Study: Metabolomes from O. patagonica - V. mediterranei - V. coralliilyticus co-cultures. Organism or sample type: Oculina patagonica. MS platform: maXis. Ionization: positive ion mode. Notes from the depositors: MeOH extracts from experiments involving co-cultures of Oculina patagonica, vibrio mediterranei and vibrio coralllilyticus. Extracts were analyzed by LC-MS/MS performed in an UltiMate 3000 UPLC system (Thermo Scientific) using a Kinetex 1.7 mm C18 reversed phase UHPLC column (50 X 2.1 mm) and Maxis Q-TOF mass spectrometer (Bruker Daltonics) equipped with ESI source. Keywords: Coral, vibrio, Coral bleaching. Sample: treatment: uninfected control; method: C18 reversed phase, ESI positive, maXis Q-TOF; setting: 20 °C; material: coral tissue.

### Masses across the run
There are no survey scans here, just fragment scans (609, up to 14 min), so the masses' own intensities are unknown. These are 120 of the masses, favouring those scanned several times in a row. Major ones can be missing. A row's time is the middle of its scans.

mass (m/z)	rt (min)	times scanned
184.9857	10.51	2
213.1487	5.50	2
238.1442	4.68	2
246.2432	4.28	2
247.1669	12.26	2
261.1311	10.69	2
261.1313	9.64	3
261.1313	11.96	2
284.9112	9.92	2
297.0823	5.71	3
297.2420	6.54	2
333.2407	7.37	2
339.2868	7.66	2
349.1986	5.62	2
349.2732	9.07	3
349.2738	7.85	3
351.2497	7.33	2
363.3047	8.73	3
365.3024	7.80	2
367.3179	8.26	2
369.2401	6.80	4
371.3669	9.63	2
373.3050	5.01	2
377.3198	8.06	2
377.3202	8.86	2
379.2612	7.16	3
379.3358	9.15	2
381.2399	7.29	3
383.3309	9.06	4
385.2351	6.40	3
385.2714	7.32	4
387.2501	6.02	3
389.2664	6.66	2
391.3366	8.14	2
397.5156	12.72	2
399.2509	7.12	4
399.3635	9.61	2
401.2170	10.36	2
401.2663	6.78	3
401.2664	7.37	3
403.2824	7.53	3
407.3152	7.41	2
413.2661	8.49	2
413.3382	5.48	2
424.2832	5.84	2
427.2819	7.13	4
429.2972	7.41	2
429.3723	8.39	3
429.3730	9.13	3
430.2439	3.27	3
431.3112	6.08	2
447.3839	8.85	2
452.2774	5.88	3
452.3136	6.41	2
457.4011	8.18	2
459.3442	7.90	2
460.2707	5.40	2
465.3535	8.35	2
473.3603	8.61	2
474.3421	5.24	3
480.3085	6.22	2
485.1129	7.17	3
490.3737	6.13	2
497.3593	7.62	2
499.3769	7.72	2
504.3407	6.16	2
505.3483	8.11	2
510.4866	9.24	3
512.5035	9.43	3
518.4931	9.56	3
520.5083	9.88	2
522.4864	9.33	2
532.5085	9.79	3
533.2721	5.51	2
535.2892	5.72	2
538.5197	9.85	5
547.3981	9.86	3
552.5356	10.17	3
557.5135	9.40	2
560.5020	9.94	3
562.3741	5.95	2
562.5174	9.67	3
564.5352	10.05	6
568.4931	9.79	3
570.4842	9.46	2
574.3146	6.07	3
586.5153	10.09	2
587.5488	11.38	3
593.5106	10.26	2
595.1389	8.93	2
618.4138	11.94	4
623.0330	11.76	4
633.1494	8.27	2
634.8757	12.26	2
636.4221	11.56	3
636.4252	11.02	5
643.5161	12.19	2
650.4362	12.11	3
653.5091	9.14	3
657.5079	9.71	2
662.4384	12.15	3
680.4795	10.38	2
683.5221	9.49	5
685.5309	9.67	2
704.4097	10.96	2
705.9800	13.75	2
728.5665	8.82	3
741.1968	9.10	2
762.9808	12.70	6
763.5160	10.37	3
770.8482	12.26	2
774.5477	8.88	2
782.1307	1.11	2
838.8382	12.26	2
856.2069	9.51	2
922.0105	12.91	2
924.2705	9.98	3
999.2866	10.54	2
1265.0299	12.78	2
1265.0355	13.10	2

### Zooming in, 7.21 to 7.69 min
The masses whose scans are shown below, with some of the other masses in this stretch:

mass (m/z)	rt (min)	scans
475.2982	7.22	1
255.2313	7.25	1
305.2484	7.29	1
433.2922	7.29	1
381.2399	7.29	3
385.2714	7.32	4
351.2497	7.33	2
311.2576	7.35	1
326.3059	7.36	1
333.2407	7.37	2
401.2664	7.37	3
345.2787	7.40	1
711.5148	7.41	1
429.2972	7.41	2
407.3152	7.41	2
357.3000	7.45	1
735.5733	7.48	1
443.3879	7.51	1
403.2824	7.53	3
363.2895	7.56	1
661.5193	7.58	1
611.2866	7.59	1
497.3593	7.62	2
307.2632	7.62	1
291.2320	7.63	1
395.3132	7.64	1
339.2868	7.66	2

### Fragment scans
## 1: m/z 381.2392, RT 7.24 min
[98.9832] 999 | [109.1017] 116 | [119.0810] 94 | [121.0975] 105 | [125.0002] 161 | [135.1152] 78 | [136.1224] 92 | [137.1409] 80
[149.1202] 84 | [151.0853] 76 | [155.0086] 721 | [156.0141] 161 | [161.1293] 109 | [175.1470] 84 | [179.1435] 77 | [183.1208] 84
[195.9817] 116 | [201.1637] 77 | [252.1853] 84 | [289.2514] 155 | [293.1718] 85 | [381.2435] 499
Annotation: Ion formula probably C18H38O6P+.

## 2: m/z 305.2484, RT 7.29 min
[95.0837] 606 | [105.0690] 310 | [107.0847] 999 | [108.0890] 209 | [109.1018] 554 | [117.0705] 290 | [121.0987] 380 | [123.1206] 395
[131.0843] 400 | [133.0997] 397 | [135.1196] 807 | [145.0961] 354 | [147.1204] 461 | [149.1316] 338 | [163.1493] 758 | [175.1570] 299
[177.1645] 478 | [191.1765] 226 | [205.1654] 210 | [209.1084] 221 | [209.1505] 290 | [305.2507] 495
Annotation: Ion formula C20H33O2+; adduct and structure open. Some main peaks are unassigned, so the spectrum may be mixed.

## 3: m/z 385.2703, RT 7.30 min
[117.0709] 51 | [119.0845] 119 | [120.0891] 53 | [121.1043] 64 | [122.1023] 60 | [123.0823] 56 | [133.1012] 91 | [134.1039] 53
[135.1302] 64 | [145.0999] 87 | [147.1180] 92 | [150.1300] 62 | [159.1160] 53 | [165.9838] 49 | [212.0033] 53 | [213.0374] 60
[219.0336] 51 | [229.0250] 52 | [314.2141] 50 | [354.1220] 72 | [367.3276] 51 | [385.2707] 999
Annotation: Fragments with one fitting formula: 147.1180 C11H15+, 133.1012 C10H13+, 117.0709 C9H9+. No confident formula. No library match.

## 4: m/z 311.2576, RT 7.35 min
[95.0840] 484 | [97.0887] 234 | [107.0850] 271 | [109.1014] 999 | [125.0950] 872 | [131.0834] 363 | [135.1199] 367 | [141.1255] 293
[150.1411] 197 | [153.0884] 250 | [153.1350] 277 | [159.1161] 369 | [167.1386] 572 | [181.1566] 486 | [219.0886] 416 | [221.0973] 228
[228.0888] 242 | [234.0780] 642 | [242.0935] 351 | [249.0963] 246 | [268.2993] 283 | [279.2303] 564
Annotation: Ion formula C19H35O3+; adduct and structure open. Some main peaks are unassigned, so the spectrum may be mixed.

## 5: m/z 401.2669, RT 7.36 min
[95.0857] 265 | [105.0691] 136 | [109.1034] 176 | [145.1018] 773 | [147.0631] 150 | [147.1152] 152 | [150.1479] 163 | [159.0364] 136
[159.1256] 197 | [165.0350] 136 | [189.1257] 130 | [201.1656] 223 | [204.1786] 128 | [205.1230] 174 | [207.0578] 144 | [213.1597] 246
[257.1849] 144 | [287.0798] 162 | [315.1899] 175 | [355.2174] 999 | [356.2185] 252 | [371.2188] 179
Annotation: Fragments with one fitting formula: 145.1018 C11H13+, 95.0857 C7H11+. No confident formula. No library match.

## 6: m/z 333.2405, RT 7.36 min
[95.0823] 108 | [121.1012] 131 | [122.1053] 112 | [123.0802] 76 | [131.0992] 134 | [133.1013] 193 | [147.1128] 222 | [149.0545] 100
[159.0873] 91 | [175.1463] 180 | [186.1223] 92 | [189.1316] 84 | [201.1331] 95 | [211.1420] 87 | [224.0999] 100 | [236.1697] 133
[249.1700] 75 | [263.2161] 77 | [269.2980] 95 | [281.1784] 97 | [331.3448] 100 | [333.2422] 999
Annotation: Ion formula probably C21H33O3+. This scan alone may not settle the call.

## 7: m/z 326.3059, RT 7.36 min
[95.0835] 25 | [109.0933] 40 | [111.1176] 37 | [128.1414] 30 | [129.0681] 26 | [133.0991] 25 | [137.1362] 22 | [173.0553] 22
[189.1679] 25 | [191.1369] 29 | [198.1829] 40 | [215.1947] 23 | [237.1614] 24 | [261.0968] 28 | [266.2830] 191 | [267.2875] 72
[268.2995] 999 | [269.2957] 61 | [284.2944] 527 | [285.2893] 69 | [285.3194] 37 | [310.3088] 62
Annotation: Ion formula C20H40NO2+; adduct and structure open.
Peaks: 284.2944 C18H38NO+ (loss of C2H2O); 268.2995 C18H38N+ (loss of C2H2O2); 266.2830 C18H36N+ (loss of C2H4O2)

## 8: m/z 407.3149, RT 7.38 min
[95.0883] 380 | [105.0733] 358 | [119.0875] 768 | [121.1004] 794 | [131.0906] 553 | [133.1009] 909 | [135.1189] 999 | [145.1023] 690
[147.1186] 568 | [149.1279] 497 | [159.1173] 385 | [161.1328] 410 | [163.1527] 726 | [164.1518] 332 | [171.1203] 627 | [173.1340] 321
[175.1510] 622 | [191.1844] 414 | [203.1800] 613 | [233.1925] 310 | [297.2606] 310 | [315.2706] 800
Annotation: Ion formula C25H43O4+; adduct and structure open. Some main peaks are unassigned, so the spectrum may be mixed.

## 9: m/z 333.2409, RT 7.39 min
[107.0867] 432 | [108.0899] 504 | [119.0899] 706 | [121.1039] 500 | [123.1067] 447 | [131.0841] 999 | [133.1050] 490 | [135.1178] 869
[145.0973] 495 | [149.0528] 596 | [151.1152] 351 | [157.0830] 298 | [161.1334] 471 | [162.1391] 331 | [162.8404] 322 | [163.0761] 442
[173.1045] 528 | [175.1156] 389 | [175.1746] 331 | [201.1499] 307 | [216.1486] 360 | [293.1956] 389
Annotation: Fragments with one fitting formula: 161.1334 C12H17+, 135.1178 C10H15+, 107.0867 C8H11+. No confident formula. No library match.

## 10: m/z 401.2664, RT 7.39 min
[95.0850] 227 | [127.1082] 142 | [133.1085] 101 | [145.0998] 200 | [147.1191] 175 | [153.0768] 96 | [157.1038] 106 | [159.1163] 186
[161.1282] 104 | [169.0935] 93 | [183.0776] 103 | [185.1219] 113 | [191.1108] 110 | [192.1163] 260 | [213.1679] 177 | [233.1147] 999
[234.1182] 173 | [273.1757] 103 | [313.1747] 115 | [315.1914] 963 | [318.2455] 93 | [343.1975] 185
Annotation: No confident formula. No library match.

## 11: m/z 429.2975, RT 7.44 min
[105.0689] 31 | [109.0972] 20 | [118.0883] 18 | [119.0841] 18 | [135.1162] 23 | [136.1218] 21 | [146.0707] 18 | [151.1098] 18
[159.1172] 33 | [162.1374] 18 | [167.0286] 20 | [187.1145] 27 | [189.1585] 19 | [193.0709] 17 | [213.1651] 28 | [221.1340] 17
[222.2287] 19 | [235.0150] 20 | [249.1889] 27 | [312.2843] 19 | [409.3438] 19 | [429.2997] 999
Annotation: Ion formula C25H42NaO4+; adduct and structure open. Another ion of the same compound would help confirm this.

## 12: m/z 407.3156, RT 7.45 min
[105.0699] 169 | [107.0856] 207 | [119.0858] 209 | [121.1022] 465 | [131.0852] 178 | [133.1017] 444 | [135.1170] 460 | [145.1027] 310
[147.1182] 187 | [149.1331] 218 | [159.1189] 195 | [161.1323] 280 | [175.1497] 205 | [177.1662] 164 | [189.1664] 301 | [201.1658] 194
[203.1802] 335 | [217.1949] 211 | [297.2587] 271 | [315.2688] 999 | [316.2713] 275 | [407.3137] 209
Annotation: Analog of MG 18:3; mass difference +54.0470, +C4H6. That gives C25H42O4 ([M+H]+). The link is tentative.
Peaks: 407.3137 C25H43O4+ precursor; 315.2688 C22H35O+ (loss of C3H8O3); 297.2587 C22H33+; 217.1949 C16H25+; 203.1802 C15H23+; 175.1497 C13H19+; 161.1323 C12H17+; 149.1331 C11H17+; 147.1182 C11H15+; 145.1027 C11H13+; 135.1170 C10H15+; 133.1017 C10H13+; 131.0852 C10H11+; 121.1022 C9H13+; 119.0858 C9H11+; 107.0856 C8H11+; 105.0699 C8H9+

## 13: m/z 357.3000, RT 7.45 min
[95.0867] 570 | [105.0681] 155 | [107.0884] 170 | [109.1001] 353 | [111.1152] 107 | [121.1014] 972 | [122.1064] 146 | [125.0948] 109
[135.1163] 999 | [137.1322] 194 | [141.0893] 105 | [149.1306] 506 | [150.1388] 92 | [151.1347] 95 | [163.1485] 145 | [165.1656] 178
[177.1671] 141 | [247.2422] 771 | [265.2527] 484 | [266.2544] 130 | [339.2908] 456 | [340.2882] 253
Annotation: Level 3: C21H40O4 | [M+H]+ | MG 18:1 or isomer.
Peaks: 339.2908 C21H39O3+ (loss of H2O); 265.2527 C18H33O+ (loss of C3H8O3); 247.2422 C18H31+; 163.1485 C12H19+; 137.1322 C10H17+; 135.1163 C10H15+; 121.1014 C9H13+; 109.1001 C8H13+; 95.0867 C7H11+

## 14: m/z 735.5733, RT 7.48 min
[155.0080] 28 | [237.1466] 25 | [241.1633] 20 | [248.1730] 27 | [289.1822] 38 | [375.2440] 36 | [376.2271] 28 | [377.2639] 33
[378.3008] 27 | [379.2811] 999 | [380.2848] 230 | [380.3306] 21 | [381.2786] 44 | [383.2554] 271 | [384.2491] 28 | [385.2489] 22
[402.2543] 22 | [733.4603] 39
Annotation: Comes out with scan 13, and together they fit one molecule, C21H40O4, as [M+H]+ there and [2M+Na]+ here. So this ion is probably C42H80NaO8+.
Peaks: 379.2811 C21H40NaO4+

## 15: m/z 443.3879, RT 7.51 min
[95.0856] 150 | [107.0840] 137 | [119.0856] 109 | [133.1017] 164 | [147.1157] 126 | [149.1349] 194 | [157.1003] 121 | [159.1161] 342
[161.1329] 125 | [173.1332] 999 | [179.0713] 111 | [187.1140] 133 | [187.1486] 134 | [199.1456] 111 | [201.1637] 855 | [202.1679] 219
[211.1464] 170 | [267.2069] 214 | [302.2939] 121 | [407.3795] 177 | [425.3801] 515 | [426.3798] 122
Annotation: Ion formula C30H51O2+; adduct and structure open.
Peaks: 425.3801 C30H49O+ (loss of H2O); 201.1637 C15H21+; 187.1486 C14H19+; 173.1332 C13H17+; 161.1329 C12H17+; 159.1161 C12H15+; 157.1003 C12H13+; 147.1157 C11H15+; 133.1017 C10H13+; 119.0856 C9H11+; 95.0856 C7H11+

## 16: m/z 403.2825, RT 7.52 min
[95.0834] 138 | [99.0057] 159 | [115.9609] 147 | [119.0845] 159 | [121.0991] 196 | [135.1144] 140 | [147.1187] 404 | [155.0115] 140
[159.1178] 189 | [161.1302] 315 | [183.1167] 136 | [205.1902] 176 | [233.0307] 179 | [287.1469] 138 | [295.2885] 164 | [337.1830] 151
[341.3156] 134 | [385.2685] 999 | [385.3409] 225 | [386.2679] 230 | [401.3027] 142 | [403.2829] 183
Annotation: Ion formula probably C25H39O4+. Some main peaks are unassigned, so the spectrum may be mixed.

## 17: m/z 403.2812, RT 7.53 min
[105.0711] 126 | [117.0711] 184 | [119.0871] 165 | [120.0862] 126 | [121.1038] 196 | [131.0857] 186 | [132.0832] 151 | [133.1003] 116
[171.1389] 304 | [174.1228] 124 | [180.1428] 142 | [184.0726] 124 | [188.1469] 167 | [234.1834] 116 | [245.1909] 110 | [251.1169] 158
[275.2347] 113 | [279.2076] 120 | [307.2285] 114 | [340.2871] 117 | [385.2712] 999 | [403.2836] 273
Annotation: Ion formula probably C23H40NaO4+. This scan alone may not settle the call.
Peaks: 385.2712 C23H38NaO3+ (loss of H2O); 307.2285 C19H31O3+ (loss of C4H9NaO); 275.2347 C17H32NaO+; 245.1909 C17H25O+; 171.1389 C10H19O2+; 133.1003 C10H13+; 131.0857 C10H11+; 117.0711 C9H9+; 105.0711 C8H9+

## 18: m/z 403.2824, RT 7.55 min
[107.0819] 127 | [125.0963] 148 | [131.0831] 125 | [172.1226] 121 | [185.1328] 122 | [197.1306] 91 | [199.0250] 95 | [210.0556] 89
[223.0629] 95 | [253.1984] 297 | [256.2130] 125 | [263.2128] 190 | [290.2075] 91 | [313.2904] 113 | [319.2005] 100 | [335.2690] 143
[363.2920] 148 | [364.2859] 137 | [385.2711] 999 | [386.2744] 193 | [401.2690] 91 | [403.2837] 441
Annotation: Ion formula probably C23H40NaO4+. This scan alone may not settle the call.
Peaks: 403.2837 C23H40NaO4+ precursor; 385.2711 C23H38NaO3+ (loss of H2O); 363.2920 C23H39O3+ (loss of HNaO); 185.1328 C14H17+; 125.0963 C8H13O+

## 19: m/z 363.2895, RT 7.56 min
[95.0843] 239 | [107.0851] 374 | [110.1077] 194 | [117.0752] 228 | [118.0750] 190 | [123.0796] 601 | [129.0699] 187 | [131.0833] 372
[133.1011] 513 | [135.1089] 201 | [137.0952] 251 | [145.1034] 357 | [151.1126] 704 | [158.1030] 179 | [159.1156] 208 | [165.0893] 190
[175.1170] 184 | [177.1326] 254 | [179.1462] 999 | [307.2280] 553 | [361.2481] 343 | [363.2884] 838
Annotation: Ion formula probably C23H39O3+. Some main peaks are unassigned, so the spectrum may be mixed.

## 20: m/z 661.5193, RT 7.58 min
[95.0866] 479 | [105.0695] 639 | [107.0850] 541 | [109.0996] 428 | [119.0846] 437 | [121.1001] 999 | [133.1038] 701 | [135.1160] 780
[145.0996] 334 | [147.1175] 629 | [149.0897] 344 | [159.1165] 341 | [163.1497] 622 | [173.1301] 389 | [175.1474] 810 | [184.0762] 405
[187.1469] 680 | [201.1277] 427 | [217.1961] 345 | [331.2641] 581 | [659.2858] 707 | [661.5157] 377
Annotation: Possibly a dimer of the ion at 331.2641. Fragments with one fitting formula: 147.1175 C11H15+, 95.0866 C7H11+. No confident formula. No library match.

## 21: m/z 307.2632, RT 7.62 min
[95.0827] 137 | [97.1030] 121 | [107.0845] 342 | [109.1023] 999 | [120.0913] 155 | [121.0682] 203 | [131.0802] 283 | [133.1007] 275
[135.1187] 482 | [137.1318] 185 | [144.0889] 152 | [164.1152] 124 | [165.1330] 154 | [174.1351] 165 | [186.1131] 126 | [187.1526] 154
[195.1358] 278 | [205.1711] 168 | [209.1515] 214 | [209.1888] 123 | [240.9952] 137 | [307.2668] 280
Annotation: Ion formula C20H35O2+; adduct and structure open. Some main peaks are unassigned, so the spectrum may be mixed.

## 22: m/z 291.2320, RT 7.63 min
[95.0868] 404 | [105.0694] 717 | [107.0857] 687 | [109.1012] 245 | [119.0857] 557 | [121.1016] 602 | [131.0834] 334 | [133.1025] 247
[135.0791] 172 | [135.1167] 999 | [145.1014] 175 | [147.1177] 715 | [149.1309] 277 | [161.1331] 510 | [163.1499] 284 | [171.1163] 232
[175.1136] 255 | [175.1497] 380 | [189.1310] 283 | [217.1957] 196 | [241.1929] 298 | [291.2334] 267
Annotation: Ion formula probably C19H31O2+.
Peaks: 291.2334 C19H31O2+ precursor; 217.1957 C16H25+ (loss of C3H6O2); 175.1497 C13H19+; 161.1331 C12H17+; 147.1177 C11H15+; 145.1014 C11H13+; 135.1167 C10H15+; 133.1025 C10H13+; 121.1016 C9H13+; 119.0857 C9H11+; 109.1012 C8H13+; 107.0857 C8H11+; 105.0694 C8H9+; 95.0868 C7H11+

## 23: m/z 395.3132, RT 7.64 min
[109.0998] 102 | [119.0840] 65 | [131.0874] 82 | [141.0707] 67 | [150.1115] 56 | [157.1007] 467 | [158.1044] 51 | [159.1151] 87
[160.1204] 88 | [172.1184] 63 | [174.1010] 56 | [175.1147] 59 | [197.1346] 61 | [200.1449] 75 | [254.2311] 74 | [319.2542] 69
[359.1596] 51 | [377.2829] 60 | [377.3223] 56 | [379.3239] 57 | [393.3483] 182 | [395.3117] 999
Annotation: Fragments with one fitting formula: 172.1184 C6H14N5O+, 150.1115 C6H16NO3+, 141.0707 C11H9+. No confident formula. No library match.

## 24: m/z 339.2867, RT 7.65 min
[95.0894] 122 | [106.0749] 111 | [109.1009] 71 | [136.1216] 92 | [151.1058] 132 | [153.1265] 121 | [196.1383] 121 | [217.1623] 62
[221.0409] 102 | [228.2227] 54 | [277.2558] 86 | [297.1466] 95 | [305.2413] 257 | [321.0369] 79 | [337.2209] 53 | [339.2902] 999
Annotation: Ion formula probably C21H39O3+. This scan alone may not settle the call.

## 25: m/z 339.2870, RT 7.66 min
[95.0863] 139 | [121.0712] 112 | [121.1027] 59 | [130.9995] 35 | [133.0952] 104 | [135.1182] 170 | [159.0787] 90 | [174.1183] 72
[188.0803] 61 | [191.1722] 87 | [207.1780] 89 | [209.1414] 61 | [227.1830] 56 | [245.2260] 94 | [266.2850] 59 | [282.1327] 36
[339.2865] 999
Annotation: Fragments with one fitting formula: 135.1182 C10H15+, 121.1027 C9H13+, 95.0863 C7H11+. No confident formula. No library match.

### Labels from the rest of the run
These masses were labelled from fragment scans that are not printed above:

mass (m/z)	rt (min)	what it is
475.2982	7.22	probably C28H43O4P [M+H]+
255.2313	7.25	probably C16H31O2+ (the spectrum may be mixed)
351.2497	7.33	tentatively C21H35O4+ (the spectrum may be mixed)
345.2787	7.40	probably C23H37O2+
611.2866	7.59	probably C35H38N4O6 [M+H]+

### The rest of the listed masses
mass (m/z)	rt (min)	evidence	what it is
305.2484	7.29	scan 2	probably C20H33O2+ (the spectrum may be mixed)
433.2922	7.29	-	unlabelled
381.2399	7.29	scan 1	tentatively C18H38O6P+
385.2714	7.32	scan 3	unlabelled
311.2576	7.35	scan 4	probably C19H35O3+ (the spectrum may be mixed)
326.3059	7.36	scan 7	C20H40NO2+
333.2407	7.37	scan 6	tentatively C21H33O3+
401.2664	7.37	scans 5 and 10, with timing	probably [M+2Na-H]+ of the molecule that gives 357.3000 (tentatively MG 18:1 or an isomer)
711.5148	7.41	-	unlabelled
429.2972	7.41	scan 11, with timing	probably [M+Na]+ of the molecule that gives 407.3152 (C25H42O4)
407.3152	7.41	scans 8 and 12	probably C25H42O4 [M+H]+
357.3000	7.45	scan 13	tentatively MG 18:1 or an isomer, C21H40O4 [M+H]+
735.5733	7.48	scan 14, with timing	probably [2M+Na]+ of the molecule that gives 357.3000 (tentatively MG 18:1 or an isomer)
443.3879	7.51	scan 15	C30H51O2+
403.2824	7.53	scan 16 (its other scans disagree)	tentatively C25H39O4+ (the spectrum may be mixed)
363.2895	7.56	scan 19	tentatively C23H39O3+ (the spectrum may be mixed)
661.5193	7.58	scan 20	unlabelled
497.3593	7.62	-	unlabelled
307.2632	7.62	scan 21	probably C20H35O2+ (the spectrum may be mixed)
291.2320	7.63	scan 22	tentatively C19H31O2+
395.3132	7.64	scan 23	unlabelled
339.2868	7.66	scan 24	tentatively C21H39O3+

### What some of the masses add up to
- At 7.41 min, 2 masses probably come from one molecule, C25H42O4: 407.3152 [M+H]+ and 429.2972 [M+Na]+.
- At 7.45 min, 3 masses probably come from one molecule, tentatively MG 18:1 or an isomer (C21H40O4): 357.3000 [M+H]+, 401.2664 [M+2Na-H]+ and 735.5733 [2M+Na]+.